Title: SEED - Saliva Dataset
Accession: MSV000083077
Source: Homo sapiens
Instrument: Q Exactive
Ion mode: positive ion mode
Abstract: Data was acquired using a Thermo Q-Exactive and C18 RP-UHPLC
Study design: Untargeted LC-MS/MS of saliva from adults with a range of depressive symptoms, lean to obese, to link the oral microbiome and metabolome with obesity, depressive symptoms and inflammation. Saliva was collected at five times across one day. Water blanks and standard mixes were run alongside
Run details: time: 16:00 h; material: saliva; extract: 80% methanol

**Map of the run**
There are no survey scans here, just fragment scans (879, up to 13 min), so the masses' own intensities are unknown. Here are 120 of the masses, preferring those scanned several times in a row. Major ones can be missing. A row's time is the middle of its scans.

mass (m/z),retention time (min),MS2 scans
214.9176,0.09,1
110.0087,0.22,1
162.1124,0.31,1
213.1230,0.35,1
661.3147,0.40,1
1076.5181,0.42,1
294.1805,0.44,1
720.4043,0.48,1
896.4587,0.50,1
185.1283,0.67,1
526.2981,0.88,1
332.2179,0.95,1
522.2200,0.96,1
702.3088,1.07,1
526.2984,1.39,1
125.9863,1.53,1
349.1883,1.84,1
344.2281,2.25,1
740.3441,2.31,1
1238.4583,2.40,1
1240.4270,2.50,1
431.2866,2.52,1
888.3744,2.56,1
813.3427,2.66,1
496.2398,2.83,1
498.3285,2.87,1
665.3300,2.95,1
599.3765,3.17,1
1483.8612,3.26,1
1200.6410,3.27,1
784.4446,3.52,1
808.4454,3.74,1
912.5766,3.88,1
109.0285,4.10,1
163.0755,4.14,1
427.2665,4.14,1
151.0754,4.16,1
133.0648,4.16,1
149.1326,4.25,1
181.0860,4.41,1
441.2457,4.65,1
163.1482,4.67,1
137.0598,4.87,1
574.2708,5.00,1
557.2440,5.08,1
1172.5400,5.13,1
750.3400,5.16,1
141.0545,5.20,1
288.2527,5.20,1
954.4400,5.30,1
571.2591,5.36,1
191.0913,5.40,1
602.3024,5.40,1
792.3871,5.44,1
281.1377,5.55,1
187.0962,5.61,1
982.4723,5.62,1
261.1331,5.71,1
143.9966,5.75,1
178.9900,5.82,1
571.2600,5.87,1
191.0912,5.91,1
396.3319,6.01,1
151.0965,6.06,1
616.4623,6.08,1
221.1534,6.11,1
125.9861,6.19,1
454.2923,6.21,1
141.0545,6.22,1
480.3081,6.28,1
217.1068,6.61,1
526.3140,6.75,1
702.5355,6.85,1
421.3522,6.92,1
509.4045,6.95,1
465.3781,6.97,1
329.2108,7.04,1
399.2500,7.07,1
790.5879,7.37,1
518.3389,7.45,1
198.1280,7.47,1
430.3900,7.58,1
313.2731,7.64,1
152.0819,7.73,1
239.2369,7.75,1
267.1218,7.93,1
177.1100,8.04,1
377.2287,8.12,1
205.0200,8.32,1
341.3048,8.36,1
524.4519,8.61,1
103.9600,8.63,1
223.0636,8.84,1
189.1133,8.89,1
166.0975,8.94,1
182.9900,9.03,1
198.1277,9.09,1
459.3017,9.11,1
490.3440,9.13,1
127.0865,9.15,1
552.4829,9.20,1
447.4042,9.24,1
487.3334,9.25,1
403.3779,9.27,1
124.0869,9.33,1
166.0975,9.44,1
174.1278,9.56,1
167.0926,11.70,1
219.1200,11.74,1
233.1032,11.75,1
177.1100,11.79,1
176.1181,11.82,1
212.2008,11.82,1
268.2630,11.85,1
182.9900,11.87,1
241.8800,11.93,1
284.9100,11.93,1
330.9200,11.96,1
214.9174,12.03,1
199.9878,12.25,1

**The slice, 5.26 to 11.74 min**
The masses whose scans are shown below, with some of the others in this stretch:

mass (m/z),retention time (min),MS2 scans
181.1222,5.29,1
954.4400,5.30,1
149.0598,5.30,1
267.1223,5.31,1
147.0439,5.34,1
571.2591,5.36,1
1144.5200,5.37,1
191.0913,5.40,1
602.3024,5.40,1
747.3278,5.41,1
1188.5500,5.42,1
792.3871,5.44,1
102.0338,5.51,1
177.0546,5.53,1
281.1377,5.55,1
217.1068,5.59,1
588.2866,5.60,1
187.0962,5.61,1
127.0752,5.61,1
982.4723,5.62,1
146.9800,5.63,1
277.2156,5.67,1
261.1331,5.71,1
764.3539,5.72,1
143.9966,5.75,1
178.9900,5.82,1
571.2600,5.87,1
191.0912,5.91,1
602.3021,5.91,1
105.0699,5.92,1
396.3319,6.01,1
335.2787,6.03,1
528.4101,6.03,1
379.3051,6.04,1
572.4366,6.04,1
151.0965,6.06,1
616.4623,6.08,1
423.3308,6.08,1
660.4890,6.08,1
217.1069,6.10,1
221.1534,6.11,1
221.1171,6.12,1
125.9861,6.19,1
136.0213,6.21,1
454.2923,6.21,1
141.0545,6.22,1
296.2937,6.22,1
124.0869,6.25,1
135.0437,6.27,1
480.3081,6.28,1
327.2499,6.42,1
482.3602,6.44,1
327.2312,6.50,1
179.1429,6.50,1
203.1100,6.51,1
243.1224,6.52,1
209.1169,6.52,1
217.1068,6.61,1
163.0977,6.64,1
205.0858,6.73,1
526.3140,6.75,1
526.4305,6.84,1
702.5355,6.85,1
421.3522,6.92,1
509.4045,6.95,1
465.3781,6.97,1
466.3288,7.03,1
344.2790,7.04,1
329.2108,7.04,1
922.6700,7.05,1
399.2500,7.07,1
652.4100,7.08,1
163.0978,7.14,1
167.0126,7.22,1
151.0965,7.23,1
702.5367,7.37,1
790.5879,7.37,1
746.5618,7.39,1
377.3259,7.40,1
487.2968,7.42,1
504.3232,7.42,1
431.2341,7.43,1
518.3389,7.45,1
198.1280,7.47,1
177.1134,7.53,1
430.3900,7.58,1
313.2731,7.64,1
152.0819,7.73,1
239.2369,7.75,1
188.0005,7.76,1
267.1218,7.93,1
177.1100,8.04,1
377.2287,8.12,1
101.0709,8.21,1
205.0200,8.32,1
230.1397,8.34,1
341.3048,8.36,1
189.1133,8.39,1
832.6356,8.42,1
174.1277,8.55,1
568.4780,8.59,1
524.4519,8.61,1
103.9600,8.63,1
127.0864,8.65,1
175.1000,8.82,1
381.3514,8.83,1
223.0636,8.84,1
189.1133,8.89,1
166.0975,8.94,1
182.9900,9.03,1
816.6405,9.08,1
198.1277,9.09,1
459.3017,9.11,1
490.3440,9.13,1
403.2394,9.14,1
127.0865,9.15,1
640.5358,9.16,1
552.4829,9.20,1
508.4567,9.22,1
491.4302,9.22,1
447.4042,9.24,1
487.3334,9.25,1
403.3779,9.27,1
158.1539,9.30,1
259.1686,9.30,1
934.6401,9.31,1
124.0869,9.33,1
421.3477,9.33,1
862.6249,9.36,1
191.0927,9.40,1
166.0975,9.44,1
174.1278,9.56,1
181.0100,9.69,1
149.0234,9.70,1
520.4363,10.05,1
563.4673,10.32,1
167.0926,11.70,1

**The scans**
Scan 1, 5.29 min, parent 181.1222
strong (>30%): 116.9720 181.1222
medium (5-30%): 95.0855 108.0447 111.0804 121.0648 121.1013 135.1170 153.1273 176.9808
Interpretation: Composition C11H17O2+; not identified further. Confidence 1.00.
Assigned peaks:
- 95.0855 C7H11+
- 111.0804 C7H11O+
- 121.0648 C8H9O+
- 121.1013 C9H13+
- 135.1170 C10H15+
- 153.1273 C10H17O+
- 181.1222 C11H17O2+ precursor
Chance of each structure for C11H16O2 [M+H]+:
- Dihydroactinidiolide, CC1(C)CCCC2(C)OC(=O)C=C12 0.26
- 3,3,3a-trimethyl-5,6-dihydro-4H-1-benzofuran-2-one, CC1(C)C(=O)OC2=CCCCC21C 0.10
- 4,4-dimethyl-6-oxaspiro[4.5]dec-2-en-1-one, CC1(C)C=CC(=O)C12CCCCO2 0.07
- other 0.57

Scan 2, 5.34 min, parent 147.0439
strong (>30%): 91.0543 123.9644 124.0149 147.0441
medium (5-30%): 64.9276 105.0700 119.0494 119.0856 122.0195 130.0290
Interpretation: Composition C9H7O2+; not identified further.

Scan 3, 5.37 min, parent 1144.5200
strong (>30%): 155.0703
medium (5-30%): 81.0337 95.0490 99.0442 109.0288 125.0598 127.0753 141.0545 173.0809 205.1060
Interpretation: Ion formula probably C54H82NO25+. This ion alone may not settle the call. Confidence 0.53.
Assigned peaks:
- 81.0337 C5H5O+
- 95.0490 C6H7O+
- 99.0442 C5H7O2+
- 109.0288 C6H5O2+
- 125.0598 C7H9O2+
- 127.0753 C7H11O2+
- 141.0545 C7H9O3+
- 155.0703 C8H11O3+
- 173.0809 C8H13O4+

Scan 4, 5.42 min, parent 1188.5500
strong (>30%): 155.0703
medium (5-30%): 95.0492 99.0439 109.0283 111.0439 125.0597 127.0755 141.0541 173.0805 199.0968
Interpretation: By mass alone: 155.0703 C8H11O3+, 127.0755 C7H11O2+, 125.0597 C7H9O2+, 95.0492 C6H7O+. No formula scored well. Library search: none.

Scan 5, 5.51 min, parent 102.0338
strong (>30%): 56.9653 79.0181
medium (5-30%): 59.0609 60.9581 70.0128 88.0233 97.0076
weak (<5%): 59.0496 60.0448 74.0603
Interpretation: No formula scored well. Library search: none.

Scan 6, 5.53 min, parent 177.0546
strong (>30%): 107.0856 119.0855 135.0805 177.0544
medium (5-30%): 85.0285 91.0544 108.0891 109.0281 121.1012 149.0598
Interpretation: Composition C10H9O3+; not identified further. A better scan would help confirm this. Much of the strong signal is not assigned to this ion.

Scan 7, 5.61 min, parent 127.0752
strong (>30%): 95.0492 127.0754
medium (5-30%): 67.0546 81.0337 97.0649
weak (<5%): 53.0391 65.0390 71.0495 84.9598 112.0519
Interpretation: C7H11O2+; most likely C7H10O2 as [M+H]+. No structure assigned. Confidence 0.75.
Assigned peaks:
- 53.0391 C4H5+
- 65.0390 C5H5+
- 67.0546 C5H7+
- 71.0495 C4H7O+
- 81.0337 C5H5O+
- 95.0492 C6H7O+
- 97.0649 C6H9O+
- 127.0754 C7H11O2+ precursor

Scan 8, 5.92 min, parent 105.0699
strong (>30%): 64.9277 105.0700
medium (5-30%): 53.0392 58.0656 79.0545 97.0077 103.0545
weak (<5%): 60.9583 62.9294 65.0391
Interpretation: Composition C8H9+; not identified further.

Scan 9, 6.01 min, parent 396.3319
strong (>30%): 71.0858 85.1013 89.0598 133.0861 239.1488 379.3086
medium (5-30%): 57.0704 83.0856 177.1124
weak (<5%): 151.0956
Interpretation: [M+NH4]+ of C20H42O6; a weak lead is 2-[2-[2-[2-(2-decoxyethoxy)ethoxy]ethoxy]ethoxy]ethanol, CCCCCCCCCCOCCOCCOCCOCCOCCO or something close to it. Confidence 0.52.
Assigned peaks:
- 57.0704 C4H9+
- 71.0858 C5H11+
- 83.0856 C6H11+
- 85.1013 C6H13+
- 89.0598 C4H9O2+
- 133.0861 C6H13O3+
- 151.0956 C6H15O4+
- 177.1124 C8H17O4+
- 239.1488 C10H23O6+

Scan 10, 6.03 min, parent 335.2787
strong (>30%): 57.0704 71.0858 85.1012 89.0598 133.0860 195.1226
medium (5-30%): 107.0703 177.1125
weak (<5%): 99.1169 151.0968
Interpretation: [M+H]+ of C18H38O5; a weak lead is 2-[2-[2-(2-decoxyethoxy)ethoxy]ethoxy]ethanol, CCCCCCCCCCOCCOCCOCCOCCO or something close to it. Confidence 0.70.
Assigned peaks:
- 57.0704 C4H9+
- 71.0858 C5H11+
- 85.1012 C6H13+
- 99.1169 C7H15+
- 107.0703 C4H11O3+
- 151.0968 C6H15O4+
- 195.1226 C8H19O5+

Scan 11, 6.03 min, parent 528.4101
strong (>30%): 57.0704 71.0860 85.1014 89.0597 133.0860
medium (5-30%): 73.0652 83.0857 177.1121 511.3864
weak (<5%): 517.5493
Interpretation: Likely CCCCCCCCCCOCCOCCOCCOCCOCCOCCOCCOCCO or a close isomer (C26H54O9, [M+NH4]+). Confidence 0.71.
Assigned peaks:
- 57.0704 C4H9+
- 71.0860 C5H11+
- 73.0652 C4H9O+
- 83.0857 C6H11+
- 85.1014 C6H13+
- 89.0597 C4H9O2+
- 133.0860 C6H13O3+
- 177.1121 C8H17O4+
- 511.3864 C26H55O9+

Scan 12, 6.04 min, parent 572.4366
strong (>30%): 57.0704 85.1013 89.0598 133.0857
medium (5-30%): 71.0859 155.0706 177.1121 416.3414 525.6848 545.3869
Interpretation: [M+NH4]+ of C28H58O10; a weak lead is CCCCCCCCCCOCCOCCOCCOCCOCCOCCOCCOCCOCCO or something close to it. Confidence 0.51.
Assigned peaks:
- 57.0704 C4H9+
- 71.0859 C5H11+
- 85.1013 C6H13+
- 89.0598 C4H9O2+
- 133.0857 C6H13O3+
- 155.0706 C8H11O3+
- 177.1121 C8H17O4+

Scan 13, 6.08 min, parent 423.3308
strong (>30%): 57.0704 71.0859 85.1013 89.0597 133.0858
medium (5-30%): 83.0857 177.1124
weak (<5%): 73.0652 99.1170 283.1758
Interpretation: [M+H]+ of C22H46O7; a weak lead is CCCCCCCCCCOCCOCCOCCOCCOCCOCCO or something close to it. Confidence 0.60. Likely class: Organooxygen compounds.
Assigned peaks:
- 57.0704 C4H9+
- 71.0859 C5H11+
- 83.0857 C6H11+
- 85.1013 C6H13+
- 89.0597 C4H9O2+
- 133.0858 C6H13O3+
- 177.1124 C8H17O4+

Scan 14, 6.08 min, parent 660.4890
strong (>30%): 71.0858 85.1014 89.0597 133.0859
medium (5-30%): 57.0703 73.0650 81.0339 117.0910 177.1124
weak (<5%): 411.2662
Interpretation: [M+NH4]+ of C32H66O12; a weak lead is CCCCCCCCCCOCCOCCOCCOCCOCCOCCOCCOCCOCCOCCOCCO or something close to it. Confidence 0.60. Likely class: Organooxygen compounds.
Assigned peaks:
- 57.0703 C4H9+
- 71.0858 C5H11+
- 73.0650 C4H9O+
- 81.0339 C5H5O+
- 85.1014 C6H13+
- 89.0597 C4H9O2+
- 117.0910 C6H13O2+
- 133.0859 C6H13O3+
- 177.1124 C8H17O4+

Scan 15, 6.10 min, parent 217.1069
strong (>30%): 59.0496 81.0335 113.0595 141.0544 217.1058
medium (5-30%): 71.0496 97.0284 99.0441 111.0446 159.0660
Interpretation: Composition C10H17O5+; not identified further. A better scan would help confirm this. Confidence 0.91.
Assigned peaks:
- 59.0496 C3H7O+
- 71.0496 C4H7O+
- 81.0335 C5H5O+
- 97.0284 C5H5O2+
- 99.0441 C5H7O2+
- 111.0446 C6H7O2+
- 113.0595 C6H9O2+
- 141.0544 C7H9O3+
- 159.0660 C7H11O4+
- 217.1058 C10H17O5+ precursor

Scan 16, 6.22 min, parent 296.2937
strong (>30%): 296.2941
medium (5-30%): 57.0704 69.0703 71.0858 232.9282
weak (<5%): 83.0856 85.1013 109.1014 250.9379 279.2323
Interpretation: Likely inorganic or metal-containing ion. A better scan would help confirm this. Confidence 0.78.

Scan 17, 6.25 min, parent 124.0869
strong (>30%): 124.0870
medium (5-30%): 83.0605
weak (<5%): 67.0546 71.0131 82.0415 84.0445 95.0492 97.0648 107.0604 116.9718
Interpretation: Composition C6H10N3+; not identified further.

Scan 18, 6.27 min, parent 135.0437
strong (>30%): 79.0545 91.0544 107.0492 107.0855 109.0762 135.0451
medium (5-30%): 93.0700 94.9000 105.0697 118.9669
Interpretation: Composition C8H7O2+; not identified further.

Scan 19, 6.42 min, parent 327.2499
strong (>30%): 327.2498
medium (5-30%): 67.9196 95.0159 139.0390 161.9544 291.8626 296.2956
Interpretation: Ion formula probably C17H36NaO4+. This ion alone may not settle the call.

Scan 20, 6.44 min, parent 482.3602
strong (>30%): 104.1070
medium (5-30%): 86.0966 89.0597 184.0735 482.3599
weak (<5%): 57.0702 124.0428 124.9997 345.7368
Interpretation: Probably LPC O-16:0, C24H52NO6P, as [M+H]+. Confidence 0.83.
Assigned peaks:
- 86.0966 C5H12N+
- 104.1070 C5H14NO+
- 124.9997 C2H6O4P+
- 184.0735 C5H15NO4P+
- 482.3599 C24H53NO6P+ precursor

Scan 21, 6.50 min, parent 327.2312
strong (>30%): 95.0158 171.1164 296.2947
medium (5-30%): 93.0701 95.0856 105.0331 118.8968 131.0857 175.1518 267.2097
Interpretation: Ion formula probably C22H31O2+.

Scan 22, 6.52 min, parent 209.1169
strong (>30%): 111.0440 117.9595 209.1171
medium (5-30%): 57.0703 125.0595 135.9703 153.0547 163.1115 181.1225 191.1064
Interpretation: Composition C12H17O3+; not identified further. Confidence 1.00.
Assigned peaks:
- 57.0703 C4H9+
- 111.0440 C6H7O2+
- 125.0595 C7H9O2+
- 153.0547 C8H9O3+
- 163.1115 C11H15O+
- 181.1225 C11H17O2+
- 191.1064 C12H15O2+
- 209.1171 C12H17O3+ precursor

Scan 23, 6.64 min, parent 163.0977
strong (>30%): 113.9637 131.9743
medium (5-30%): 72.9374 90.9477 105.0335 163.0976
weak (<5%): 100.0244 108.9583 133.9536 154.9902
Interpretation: Ion formula probably C8H11N4+. This spectrum alone may not be enough to confirm it. Much of the strong signal is not assigned to this ion.

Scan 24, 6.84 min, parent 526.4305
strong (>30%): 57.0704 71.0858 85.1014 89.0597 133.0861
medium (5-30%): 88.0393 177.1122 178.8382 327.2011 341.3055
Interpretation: [M+NH4]+ of C27H56O8; a weak lead is CCCCCCCCCCCCCOCCOCCOCCOCCOCCOCCOCCO or something close to it. Confidence 0.69. Likely class: Organooxygen compounds.
Assigned peaks:
- 57.0704 C4H9+
- 71.0858 C5H11+
- 85.1014 C6H13+
- 327.2011 C14H31O8+

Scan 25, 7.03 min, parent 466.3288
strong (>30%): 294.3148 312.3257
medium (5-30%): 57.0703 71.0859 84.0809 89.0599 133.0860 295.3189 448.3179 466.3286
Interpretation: C23H49NO6P+; most likely C23H48NO6P as [M+H]+. No structure assigned. Confidence 0.80. Likely class: Glycerophospholipids.
Assigned peaks:
- 57.0703 C4H9+
- 71.0859 C5H11+
- 84.0809 C5H10N+
- 294.3148 C20H40N+
- 312.3257 C20H42NO+
- 448.3179 C23H47NO5P+
- 466.3286 C23H49NO6P+ precursor
Chance of each structure for C23H48NO6P [M+H]+:
- CCCCCCCCC=CCCCCCCCCC(CN)OP(=O)(O)OCC(O)CO 0.04
- CCCCCCCCC=CCCCCCCCCNCCOP(=O)(O)OCC(O)CO (in silico) 0.04
- other 0.92

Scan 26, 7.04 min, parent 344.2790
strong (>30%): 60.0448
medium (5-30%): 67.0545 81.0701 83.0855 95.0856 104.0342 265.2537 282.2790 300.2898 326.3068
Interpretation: Ion formula probably C19H38NO4+. Confidence 0.85.
Assigned peaks:
- 60.0448 C2H6NO+
- 67.0545 C5H7+
- 81.0701 C6H9+
- 83.0855 C6H11+
- 95.0856 C7H11+
- 104.0342 C3H6NO3+
- 265.2537 C18H33O+
- 282.2790 C18H36NO+
- 300.2898 C18H38NO2+

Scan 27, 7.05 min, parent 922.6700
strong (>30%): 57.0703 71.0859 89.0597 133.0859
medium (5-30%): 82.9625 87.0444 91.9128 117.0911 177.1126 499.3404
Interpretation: [M+NH4]+ of C45H92O17; a weak lead is CCCCCCCCCCCCCOCCOCCOCCOCCOCCOCCOCCOCCOCCOCCOCCOCCOCCOCCOCCOCCO or something close to it. Confidence 0.51.
Assigned peaks:
- 57.0703 C4H9+
- 71.0859 C5H11+
- 87.0444 C4H7O2+
- 89.0597 C4H9O2+
- 117.0911 C6H13O2+
- 133.0859 C6H13O3+
- 177.1126 C8H17O4+
- 499.3404 C31H47O5+
Chance of each structure for C45H92O17 [M+NH4]+:
- CCCCCCCCCCCCCOCCOCCOCCOCCOCCOCCOCCOCCOCCOCCOCCOCCOCCOCCOCCOCCO 0.33
- CC(C)CCCCCCCCCCOCCOCCOCCOCCOCCOCCOCCOCCOCCOCCOCCOCCOCCOCCOCCOCCO 0.09
- other 0.58

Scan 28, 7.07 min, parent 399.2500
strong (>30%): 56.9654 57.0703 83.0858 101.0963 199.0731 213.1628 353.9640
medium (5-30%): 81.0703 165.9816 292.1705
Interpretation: Composition C18H40O7P+; not identified further.

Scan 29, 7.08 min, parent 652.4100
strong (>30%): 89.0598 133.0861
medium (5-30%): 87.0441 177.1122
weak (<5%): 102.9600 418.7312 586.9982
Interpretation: Likely HO-PEG14-OH, OCCOCCOCCOCCOCCOCCOCCOCCOCCOCCOCCOCCOCCOCCO (C28H58O15, [M+NH4]+). Confidence 0.86.
Assigned peaks:
- 87.0441 C4H7O2+
- 89.0598 C4H9O2+
- 133.0861 C6H13O3+
- 177.1122 C8H17O4+
Chance of each structure for C28H58O15 [M+NH4]+:
- HO-PEG14-OH, OCCOCCOCCOCCOCCOCCOCCOCCOCCOCCOCCOCCOCCOCCO 0.86
- other 0.14

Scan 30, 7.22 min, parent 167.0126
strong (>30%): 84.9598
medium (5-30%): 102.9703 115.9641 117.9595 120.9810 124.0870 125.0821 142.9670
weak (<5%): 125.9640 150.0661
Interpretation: Likely inorganic or metal-containing ion. Confidence 0.80.

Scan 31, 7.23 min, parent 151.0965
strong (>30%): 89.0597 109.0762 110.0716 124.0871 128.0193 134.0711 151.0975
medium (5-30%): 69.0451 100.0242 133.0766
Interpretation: Losses from the precursor: NH3 to 134.0711. By mass alone: 134.0711 C7H8N3+, 109.0762 C6H9N2+, 89.0597 C4H9O2+, 69.0451 C3H5N2+. No formula scored well. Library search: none.

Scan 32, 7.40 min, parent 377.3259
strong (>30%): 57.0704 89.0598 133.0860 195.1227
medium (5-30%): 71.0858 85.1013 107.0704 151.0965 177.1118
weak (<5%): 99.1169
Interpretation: [M+H]+ of C21H44O5; a weak lead is 2-[2-[2-(2-tridecoxyethoxy)ethoxy]ethoxy]ethanol, CCCCCCCCCCCCCOCCOCCOCCOCCO or something close to it. Confidence 0.58.
Assigned peaks:
- 57.0704 C4H9+
- 71.0858 C5H11+
- 85.1013 C6H13+
- 107.0704 C4H11O3+
- 151.0965 C6H15O4+
- 195.1227 C8H19O5+

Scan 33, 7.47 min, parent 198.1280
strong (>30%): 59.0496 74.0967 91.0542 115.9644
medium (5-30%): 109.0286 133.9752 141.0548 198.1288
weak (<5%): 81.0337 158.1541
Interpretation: Composition C14H16N+; not identified further. A better scan would help confirm this. Much of the strong signal is not assigned to this ion.

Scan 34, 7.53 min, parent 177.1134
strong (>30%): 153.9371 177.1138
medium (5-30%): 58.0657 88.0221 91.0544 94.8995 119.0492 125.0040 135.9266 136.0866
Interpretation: Composition C9H13N4+; not identified further. This ion alone may not settle the call.

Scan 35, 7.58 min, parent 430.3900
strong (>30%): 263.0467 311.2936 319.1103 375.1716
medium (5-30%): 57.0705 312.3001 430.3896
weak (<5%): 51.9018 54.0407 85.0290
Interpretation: Ion formula probably C25H52NO4+. A better scan would help confirm this.

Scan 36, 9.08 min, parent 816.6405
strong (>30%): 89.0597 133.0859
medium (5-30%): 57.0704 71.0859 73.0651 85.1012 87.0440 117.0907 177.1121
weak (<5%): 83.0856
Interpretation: C42H90NO13+; most likely C42H86O13 as [M+NH4]+. No structure assigned. Confidence 0.97.
Assigned peaks:
- 57.0704 C4H9+
- 71.0859 C5H11+
- 73.0651 C4H9O+
- 85.1012 C6H13+
- 87.0440 C4H7O2+
- 89.0597 C4H9O2+
- 117.0907 C6H13O2+
- 133.0859 C6H13O3+
- 177.1121 C8H17O4+
Chance of each structure for C42H86O13 [M+NH4]+:
- CCCCCCCCCCCCCCCCCCOCCOCCOCCOCCOCCOCCOCCOCCOCCOCCOCCOCCO 0.49
- other 0.51

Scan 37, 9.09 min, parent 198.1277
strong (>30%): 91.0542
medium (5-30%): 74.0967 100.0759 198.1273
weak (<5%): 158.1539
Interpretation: Composition C14H16N+; not identified further. Confidence 1.00.
Assigned peaks:
- 91.0542 C7H7+
- 198.1273 C14H16N+ precursor

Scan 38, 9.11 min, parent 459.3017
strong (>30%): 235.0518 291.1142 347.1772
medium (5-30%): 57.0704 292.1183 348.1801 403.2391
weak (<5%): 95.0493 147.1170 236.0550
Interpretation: C28H44O3P+; most likely C28H43O3P as [M+H]+. No structure assigned. Confidence 0.91.
Assigned peaks:
- 57.0704 C4H9+
- 235.0518 C12H12O3P+
- 291.1142 C16H20O3P+
- 347.1772 C20H28O3P+
- 403.2391 C24H36O3P+
Chance of each structure for C28H43O3P [M+H]+:
- bis(2,4-ditert-butylphenyl) hydrogen phosphite, CC(C)(C)c1ccc(OP(O)Oc2ccc(C(C)(C)C)cc2C(C)(C)C)c(C(C)(C)C)c1 0.49
- bis(3,5-ditert-butylphenyl) hydrogen phosphite, CC(C)(C)c1cc(OP(O)Oc2cc(C(C)(C)C)cc(C(C)(C)C)c2)cc(C(C)(C)C)c1 0.03
- bis(3,4-ditert-butylphenyl) hydrogen phosphite, CC(C)(C)c1ccc(OP(O)Oc2ccc(C(C)(C)C)c(C(C)(C)C)c2)cc1C(C)(C)C 0.03
- other 0.45

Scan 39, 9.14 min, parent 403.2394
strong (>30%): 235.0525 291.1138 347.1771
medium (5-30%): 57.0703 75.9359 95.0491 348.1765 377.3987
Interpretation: C24H36O3P+; most likely C24H35O3P as [M+H]+. No structure assigned. Confidence 0.97.
Assigned peaks:
- 57.0703 C4H9+
- 235.0525 C12H12O3P+
- 291.1138 C16H20O3P+
- 347.1771 C20H28O3P+
Chance of each structure for C24H35O3P [M+H]+:
- CC(C)(C)c1ccc(OP(O)Oc2ccc(C(C)(C)C)cc2C(C)(C)C)cc1 0.12
- CC(C)(C)c1ccc(OP(O)Oc2ccccc2C(C)(C)C)c(C(C)(C)C)c1 0.09
- CCCCOP(Oc1ccc(C(C)(C)C)cc1)Oc1ccc(C(C)(C)C)cc1 (in silico) 0.04
- other 0.75

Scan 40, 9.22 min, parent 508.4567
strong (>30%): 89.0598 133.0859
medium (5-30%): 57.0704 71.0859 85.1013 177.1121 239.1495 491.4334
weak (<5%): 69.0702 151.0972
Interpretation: C28H62NO6+; most likely C28H58O6 as [M+NH4]+. No structure assigned. Confidence 0.93. Likely class: Organooxygen compounds.
Assigned peaks:
- 57.0704 C4H9+
- 71.0859 C5H11+
- 85.1013 C6H13+
- 239.1495 C10H23O6+
Chance of each structure for C28H58O6 [M+NH4]+:
- 2-[2-[2-[2-(2-octadecoxyethoxy)ethoxy]ethoxy]ethoxy]ethanol, CCCCCCCCCCCCCCCCCCOCCOCCOCCOCCOCCO 0.49
- other 0.51

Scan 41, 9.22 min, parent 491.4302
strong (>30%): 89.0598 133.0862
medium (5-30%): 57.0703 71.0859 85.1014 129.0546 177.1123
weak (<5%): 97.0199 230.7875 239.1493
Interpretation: Appears at about the same time as scan 40, and the two masses fit one molecule, C28H58O6, as [M+NH4]+ there and [M+H]+ here. The ion is then C28H59O6+.
Assigned peaks:
- 57.0703 C4H9+
- 71.0859 C5H11+
- 85.1014 C6H13+
- 129.0546 C6H9O3+
- 239.1493 C10H23O6+

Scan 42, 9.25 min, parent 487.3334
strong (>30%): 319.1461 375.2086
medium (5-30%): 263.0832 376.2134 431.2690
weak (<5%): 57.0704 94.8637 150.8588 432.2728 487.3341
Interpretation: C30H48O3P+; most likely C30H47O3P as [M+H]+. No structure assigned. Confidence 0.98.
Assigned peaks:
- 263.0832 C14H16O3P+
- 319.1461 C18H24O3P+
- 375.2086 C22H32O3P+
- 487.3341 C30H48O3P+ precursor
Chance of each structure for C30H47O3P [M+H]+:
- CCP(=O)(Oc1ccc(C(C)(C)C)cc1C(C)(C)C)Oc1ccc(C(C)(C)C)cc1C(C)(C)C (in silico) 0.08
- bis(2,4-ditert-butyl-6-methylphenyl) hydrogen phosphite, Cc1cc(C(C)(C)C)cc(C(C)(C)C)c1OP(O)Oc1c(C)cc(C(C)(C)C)cc1C(C)(C)C 0.06
- bis(2,4-ditert-butylphenyl) ethyl phosphite, CCOP(Oc1ccc(C(C)(C)C)cc1C(C)(C)C)Oc1ccc(C(C)(C)C)cc1C(C)(C)C 0.04
- bis(2,6-ditert-butyl-4-methylphenyl) hydrogen phosphite, Cc1cc(C(C)(C)C)c(OP(O)Oc2c(C(C)(C)C)cc(C)cc2C(C)(C)C)c(C(C)(C)C)c1 0.04
- other 0.78

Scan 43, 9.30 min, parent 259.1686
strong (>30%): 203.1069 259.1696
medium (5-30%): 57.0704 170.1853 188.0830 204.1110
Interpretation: Composition C17H23O2+; not identified further. Confidence 0.94.
Assigned peaks:
- 57.0704 C4H9+
- 188.0830 C12H12O2+•
- 203.1069 C13H15O2+
- 259.1696 C17H23O2+ precursor
Chance of each structure for C17H22O2 [M+H]+:
- 6,8-ditert-butylchromen-2-one, CC(C)(C)c1cc(C(C)(C)C)c2oc(=O)ccc2c1 0.14
- 6-butan-2-yl-7-methyl-4-propan-2-ylchromen-2-one, CCC(C)c1cc2c(C(C)C)cc(=O)oc2cc1C 0.04
- 1-(5-butan-2-yl-1-benzofuran-2-yl)-2,2-dimethylpropan-1-one, CCC(C)c1ccc2oc(C(=O)C(C)(C)C)cc2c1 0.03
- other 0.79

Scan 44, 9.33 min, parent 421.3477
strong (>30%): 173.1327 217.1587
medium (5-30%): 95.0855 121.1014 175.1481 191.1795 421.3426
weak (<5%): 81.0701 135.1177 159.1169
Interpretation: Composition C30H45O+; not identified further. Confidence 0.99.
Assigned peaks:
- 95.0855 C7H11+
- 121.1014 C9H13+
- 135.1177 C10H15+
- 159.1169 C12H15+
- 173.1327 C13H17+
- 175.1481 C13H19+
- 191.1795 C14H23+
- 217.1587 C15H21O+
- 421.3426 C30H45O+ precursor

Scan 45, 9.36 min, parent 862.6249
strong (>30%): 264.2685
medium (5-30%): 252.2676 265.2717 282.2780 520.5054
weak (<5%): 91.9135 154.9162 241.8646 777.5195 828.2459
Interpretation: [M+H]+ of C46H87NO13. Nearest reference: Hex2Cer 18:1;O2/16:0; the fit is partial.
Assigned peaks:
- 252.2676 C17H34N+
- 264.2685 C18H34N+
- 282.2780 C18H36NO+

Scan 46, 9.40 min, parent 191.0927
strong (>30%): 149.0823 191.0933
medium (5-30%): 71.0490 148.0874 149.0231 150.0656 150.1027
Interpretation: Composition C9H11N4O+; not identified further. Confidence 1.00.
Assigned peaks:
- 71.0490 C4H7O+
- 148.0874 C8H10N3+
- 149.0823 C7H9N4+
- 150.0656 C7H8N3O+
- 191.0933 C9H11N4O+ precursor

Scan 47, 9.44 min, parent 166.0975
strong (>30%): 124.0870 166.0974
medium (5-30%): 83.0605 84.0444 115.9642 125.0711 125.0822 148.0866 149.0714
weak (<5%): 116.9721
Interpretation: C8H12N3O+; most likely C8H11N3O as [M+H]+. No structure assigned. Confidence 0.86.
Assigned peaks:
- 83.0605 C4H7N2+
- 84.0444 C4H6NO+
- 124.0870 C6H10N3+
- 125.0711 C6H9N2O+
- 148.0866 C8H10N3+
- 149.0714 C8H9N2O+
- 166.0974 C8H12N3O+ precursor
Chance of each structure for C8H11N3O [M+H]+:
- N-(2,5-dimethylpyrimidin-4-yl)acetamide, CC(=O)Nc1nc(C)ncc1C (in silico) 0.09
- CC(=O)Nc1cnc(C)nc1C (in silico) 0.04
- CC(=O)Nc1nc(C)cnc1C (in silico) 0.04
- other 0.83

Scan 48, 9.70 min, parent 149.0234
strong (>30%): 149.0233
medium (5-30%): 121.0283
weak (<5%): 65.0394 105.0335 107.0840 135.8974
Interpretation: Composition C8H5O3+; not identified further. Confidence 0.98.
Assigned peaks:
- 65.0394 C5H5+
- 105.0335 C7H5O+
- 121.0283 C7H5O2+
- 149.0233 C8H5O3+ precursor

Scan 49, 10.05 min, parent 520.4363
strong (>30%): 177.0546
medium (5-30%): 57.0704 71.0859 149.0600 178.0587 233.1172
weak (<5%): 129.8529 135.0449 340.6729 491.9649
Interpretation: C32H58NO4+; most likely C32H54O4 as [M+NH4]+. No structure assigned. Confidence 0.98.
Assigned peaks:
- 57.0704 C4H9+
- 71.0859 C5H11+
- 135.0449 C8H7O2+
- 149.0600 C9H9O2+
- 177.0546 C10H9O3+
- 233.1172 C14H17O3+

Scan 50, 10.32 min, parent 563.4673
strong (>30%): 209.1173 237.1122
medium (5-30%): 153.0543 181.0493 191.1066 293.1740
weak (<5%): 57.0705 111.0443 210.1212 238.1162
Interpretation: Composition C35H63O5+; not identified further. Confidence 0.98.
Assigned peaks:
- 111.0443 C6H7O2+
- 153.0543 C8H9O3+
- 181.0493 C9H9O4+
- 191.1066 C12H15O2+
- 209.1173 C12H17O3+
- 237.1122 C13H17O4+
- 293.1740 C17H25O4+

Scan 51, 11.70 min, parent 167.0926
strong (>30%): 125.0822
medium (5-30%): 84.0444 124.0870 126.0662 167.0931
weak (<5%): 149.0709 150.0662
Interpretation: Composition C7H11N4O+; not identified further. Confidence 0.98. Likely class: Organonitrogen compounds.
Assigned peaks:
- 84.0444 C4H6NO+
- 124.0870 C6H10N3+
- 125.0822 C5H9N4+
- 126.0662 C5H8N3O+
- 167.0931 C7H11N4O+ precursor

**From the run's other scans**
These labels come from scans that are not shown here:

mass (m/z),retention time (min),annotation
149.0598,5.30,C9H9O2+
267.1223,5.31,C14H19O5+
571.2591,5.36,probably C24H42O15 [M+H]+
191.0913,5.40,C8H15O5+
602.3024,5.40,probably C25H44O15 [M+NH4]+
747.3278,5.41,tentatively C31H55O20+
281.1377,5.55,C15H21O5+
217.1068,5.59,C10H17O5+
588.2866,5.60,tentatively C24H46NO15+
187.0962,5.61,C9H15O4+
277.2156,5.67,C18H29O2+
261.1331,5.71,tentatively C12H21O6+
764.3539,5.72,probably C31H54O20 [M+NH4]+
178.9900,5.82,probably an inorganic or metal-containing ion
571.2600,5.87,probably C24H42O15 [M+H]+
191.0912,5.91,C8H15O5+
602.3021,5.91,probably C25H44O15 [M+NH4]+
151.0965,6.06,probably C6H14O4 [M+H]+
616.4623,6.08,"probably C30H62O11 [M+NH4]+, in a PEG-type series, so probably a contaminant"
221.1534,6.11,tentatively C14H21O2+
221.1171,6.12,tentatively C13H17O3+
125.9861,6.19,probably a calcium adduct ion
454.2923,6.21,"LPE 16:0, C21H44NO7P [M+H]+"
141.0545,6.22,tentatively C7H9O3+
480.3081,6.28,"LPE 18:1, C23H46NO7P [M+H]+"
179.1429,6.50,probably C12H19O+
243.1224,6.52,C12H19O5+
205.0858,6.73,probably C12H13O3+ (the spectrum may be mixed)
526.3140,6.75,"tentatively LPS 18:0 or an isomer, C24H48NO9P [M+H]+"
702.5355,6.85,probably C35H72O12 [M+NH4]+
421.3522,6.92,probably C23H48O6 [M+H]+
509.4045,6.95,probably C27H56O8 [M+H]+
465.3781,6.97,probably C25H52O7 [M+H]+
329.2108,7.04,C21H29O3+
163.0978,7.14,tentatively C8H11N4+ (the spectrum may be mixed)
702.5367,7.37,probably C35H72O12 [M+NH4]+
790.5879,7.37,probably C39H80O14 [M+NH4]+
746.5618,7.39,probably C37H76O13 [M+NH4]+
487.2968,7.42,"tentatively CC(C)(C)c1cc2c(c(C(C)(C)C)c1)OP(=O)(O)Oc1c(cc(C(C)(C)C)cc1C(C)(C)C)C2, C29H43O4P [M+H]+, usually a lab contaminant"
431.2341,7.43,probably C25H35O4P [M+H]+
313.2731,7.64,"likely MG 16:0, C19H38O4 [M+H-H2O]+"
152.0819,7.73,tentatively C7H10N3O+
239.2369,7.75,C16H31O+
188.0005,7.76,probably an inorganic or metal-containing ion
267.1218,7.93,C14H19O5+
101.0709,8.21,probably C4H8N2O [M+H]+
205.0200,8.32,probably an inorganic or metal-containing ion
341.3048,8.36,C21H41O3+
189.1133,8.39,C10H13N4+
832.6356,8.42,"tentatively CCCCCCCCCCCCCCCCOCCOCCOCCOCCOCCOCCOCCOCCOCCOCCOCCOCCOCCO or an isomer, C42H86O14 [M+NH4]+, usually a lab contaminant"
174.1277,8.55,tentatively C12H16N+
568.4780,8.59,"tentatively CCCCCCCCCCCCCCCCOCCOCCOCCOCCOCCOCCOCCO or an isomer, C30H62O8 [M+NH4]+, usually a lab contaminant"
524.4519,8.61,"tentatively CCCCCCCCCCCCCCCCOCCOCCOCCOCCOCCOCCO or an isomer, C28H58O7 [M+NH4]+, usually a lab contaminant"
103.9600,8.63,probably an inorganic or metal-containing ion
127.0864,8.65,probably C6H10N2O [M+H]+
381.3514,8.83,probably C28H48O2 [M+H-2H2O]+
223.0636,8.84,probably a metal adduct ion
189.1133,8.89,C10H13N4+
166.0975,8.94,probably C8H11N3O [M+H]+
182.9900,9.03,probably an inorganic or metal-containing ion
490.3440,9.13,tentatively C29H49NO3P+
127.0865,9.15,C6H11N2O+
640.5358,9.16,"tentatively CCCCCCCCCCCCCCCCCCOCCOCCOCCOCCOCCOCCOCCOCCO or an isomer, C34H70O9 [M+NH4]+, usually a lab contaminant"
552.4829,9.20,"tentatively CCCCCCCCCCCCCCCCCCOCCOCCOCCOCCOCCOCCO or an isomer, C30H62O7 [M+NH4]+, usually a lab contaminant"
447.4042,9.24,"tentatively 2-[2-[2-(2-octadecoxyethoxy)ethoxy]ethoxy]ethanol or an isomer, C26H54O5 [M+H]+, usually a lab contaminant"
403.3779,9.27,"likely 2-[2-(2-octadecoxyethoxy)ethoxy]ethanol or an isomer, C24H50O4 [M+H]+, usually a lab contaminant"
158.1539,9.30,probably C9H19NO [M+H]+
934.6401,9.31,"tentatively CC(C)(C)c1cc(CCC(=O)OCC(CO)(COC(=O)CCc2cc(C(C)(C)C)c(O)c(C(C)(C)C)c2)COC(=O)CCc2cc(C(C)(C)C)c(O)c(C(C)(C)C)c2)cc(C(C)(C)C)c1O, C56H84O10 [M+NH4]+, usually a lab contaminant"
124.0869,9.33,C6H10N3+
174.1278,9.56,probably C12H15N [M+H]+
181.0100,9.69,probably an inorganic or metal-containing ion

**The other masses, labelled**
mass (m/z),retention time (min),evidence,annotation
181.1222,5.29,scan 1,C11H17O2+
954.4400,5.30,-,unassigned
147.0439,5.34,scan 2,probably C9H7O2+
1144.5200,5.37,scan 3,tentatively C54H82NO25+
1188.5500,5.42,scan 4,unassigned
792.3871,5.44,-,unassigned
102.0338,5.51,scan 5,unassigned
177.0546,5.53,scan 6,probably C10H9O3+ (the spectrum may be mixed)
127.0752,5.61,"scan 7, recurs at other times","probably C7H10O2 [M+H]+ (perhaps background, or a peak's tail)"
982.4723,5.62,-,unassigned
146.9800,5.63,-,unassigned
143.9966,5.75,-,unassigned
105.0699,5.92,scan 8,probably C8H9+
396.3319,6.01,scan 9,"tentatively 2-[2-[2-[2-(2-decoxyethoxy)ethoxy]ethoxy]ethoxy]ethanol or an isomer, C20H42O6 [M+NH4]+, usually a lab contaminant"
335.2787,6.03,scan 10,"tentatively 2-[2-[2-(2-decoxyethoxy)ethoxy]ethoxy]ethanol or an isomer, C18H38O5 [M+H]+, usually a lab contaminant"
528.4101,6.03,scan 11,"likely CCCCCCCCCCOCCOCCOCCOCCOCCOCCOCCOCCO or an isomer, C26H54O9 [M+NH4]+, usually a lab contaminant"
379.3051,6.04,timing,"probably [M+H]+ of the molecule that gives 396.3319 (C20H42O6), usually a lab contaminant"
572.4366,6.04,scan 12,"tentatively CCCCCCCCCCOCCOCCOCCOCCOCCOCCOCCOCCOCCO or an isomer, C28H58O10 [M+NH4]+, usually a lab contaminant"
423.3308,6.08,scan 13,"tentatively CCCCCCCCCCOCCOCCOCCOCCOCCOCCO or an isomer, C22H46O7 [M+H]+, usually a lab contaminant"
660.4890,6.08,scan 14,"tentatively CCCCCCCCCCOCCOCCOCCOCCOCCOCCOCCOCCOCCOCCOCCO or an isomer, C32H66O12 [M+NH4]+, usually a lab contaminant"
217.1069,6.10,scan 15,probably C10H17O5+
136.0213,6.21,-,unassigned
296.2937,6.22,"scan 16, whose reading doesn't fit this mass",unassigned
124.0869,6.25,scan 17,probably C6H10N3+
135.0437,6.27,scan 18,probably C8H7O2+
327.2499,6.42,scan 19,tentatively C17H36NaO4+
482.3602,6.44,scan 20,"likely LPC O-16:0, C24H52NO6P [M+H]+"
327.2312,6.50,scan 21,tentatively C22H31O2+
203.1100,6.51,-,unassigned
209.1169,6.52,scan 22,C12H17O3+
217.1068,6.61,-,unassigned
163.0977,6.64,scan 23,tentatively C8H11N4+ (the spectrum may be mixed)
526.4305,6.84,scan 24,"tentatively CCCCCCCCCCCCCOCCOCCOCCOCCOCCOCCOCCO or an isomer, C27H56O8 [M+NH4]+, usually a lab contaminant"
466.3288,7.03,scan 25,probably C23H48NO6P [M+H]+
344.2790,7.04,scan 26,tentatively C19H38NO4+
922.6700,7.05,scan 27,"tentatively CCCCCCCCCCCCCOCCOCCOCCOCCOCCOCCOCCOCCOCCOCCOCCOCCOCCOCCOCCOCCO or an isomer, C45H92O17 [M+NH4]+, usually a lab contaminant"
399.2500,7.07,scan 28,probably C18H40O7P+
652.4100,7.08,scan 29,"likely HO-PEG14-OH, C28H58O15 [M+NH4]+, usually a lab contaminant"
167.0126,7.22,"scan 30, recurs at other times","probably an inorganic or metal-containing ion (perhaps background, or a peak's tail)"
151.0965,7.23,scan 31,unassigned
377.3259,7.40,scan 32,"tentatively 2-[2-[2-(2-tridecoxyethoxy)ethoxy]ethoxy]ethanol or an isomer, C21H44O5 [M+H]+, usually a lab contaminant"
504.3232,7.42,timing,"probably [M+NH4]+ of the molecule that gives 487.2968 (C29H43O4P), usually a lab contaminant"
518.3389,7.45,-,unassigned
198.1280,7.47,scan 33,probably C14H16N+ (the spectrum may be mixed)
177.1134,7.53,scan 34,probably C9H13N4+
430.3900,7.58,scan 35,tentatively C25H52NO4+
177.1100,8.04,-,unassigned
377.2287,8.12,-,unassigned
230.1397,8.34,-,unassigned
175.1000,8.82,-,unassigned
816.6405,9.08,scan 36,"probably C42H86O13 [M+NH4]+, in a PEG-type series, so probably a contaminant"
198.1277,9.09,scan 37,C14H16N+
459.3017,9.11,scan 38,probably C28H43O3P [M+H]+
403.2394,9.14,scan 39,probably C24H35O3P [M+H]+
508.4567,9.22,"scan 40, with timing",probably [M+NH4]+ of the molecule that gives 491.4302 (C28H58O6)
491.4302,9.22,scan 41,probably C28H58O6 [M+H]+
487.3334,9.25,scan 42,probably C30H47O3P [M+H]+
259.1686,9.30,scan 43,C17H23O2+
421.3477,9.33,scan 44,C30H45O+
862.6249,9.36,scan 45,"tentatively Hex2Cer 18:1;O2/16:0 or an isomer, C46H87NO13 [M+H]+"
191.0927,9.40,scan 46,C9H11N4O+
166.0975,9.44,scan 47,probably C8H11N3O [M+H]+
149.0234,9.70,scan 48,C8H5O3+
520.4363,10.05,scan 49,probably C32H54O4 [M+NH4]+
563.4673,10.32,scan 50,C35H63O5+
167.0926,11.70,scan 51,C7H11N4O+

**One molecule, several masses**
- At 6.01 min, 2 masses probably come from one molecule, tentatively 2-[2-[2-[2-(2-decoxyethoxy)ethoxy]ethoxy]ethoxy]ethanol or an isomer (C20H42O6), usually a lab contaminant: 396.3319 [M+NH4]+ and 379.3051 [M+H]+.
- At 7.42 min, 2 masses probably come from one molecule, tentatively CC(C)(C)c1cc2c(c(C(C)(C)C)c1)OP(=O)(O)Oc1c(cc(C(C)(C)C)cc1C(C)(C)C)C2 (C29H43O4P), usually a lab contaminant: 487.2968 [M+H]+ and 504.3232 [M+NH4]+.
- At 9.22 min, 2 masses probably come from one molecule, C28H58O6: 491.4302 [M+H]+ and 508.4567 [M+NH4]+.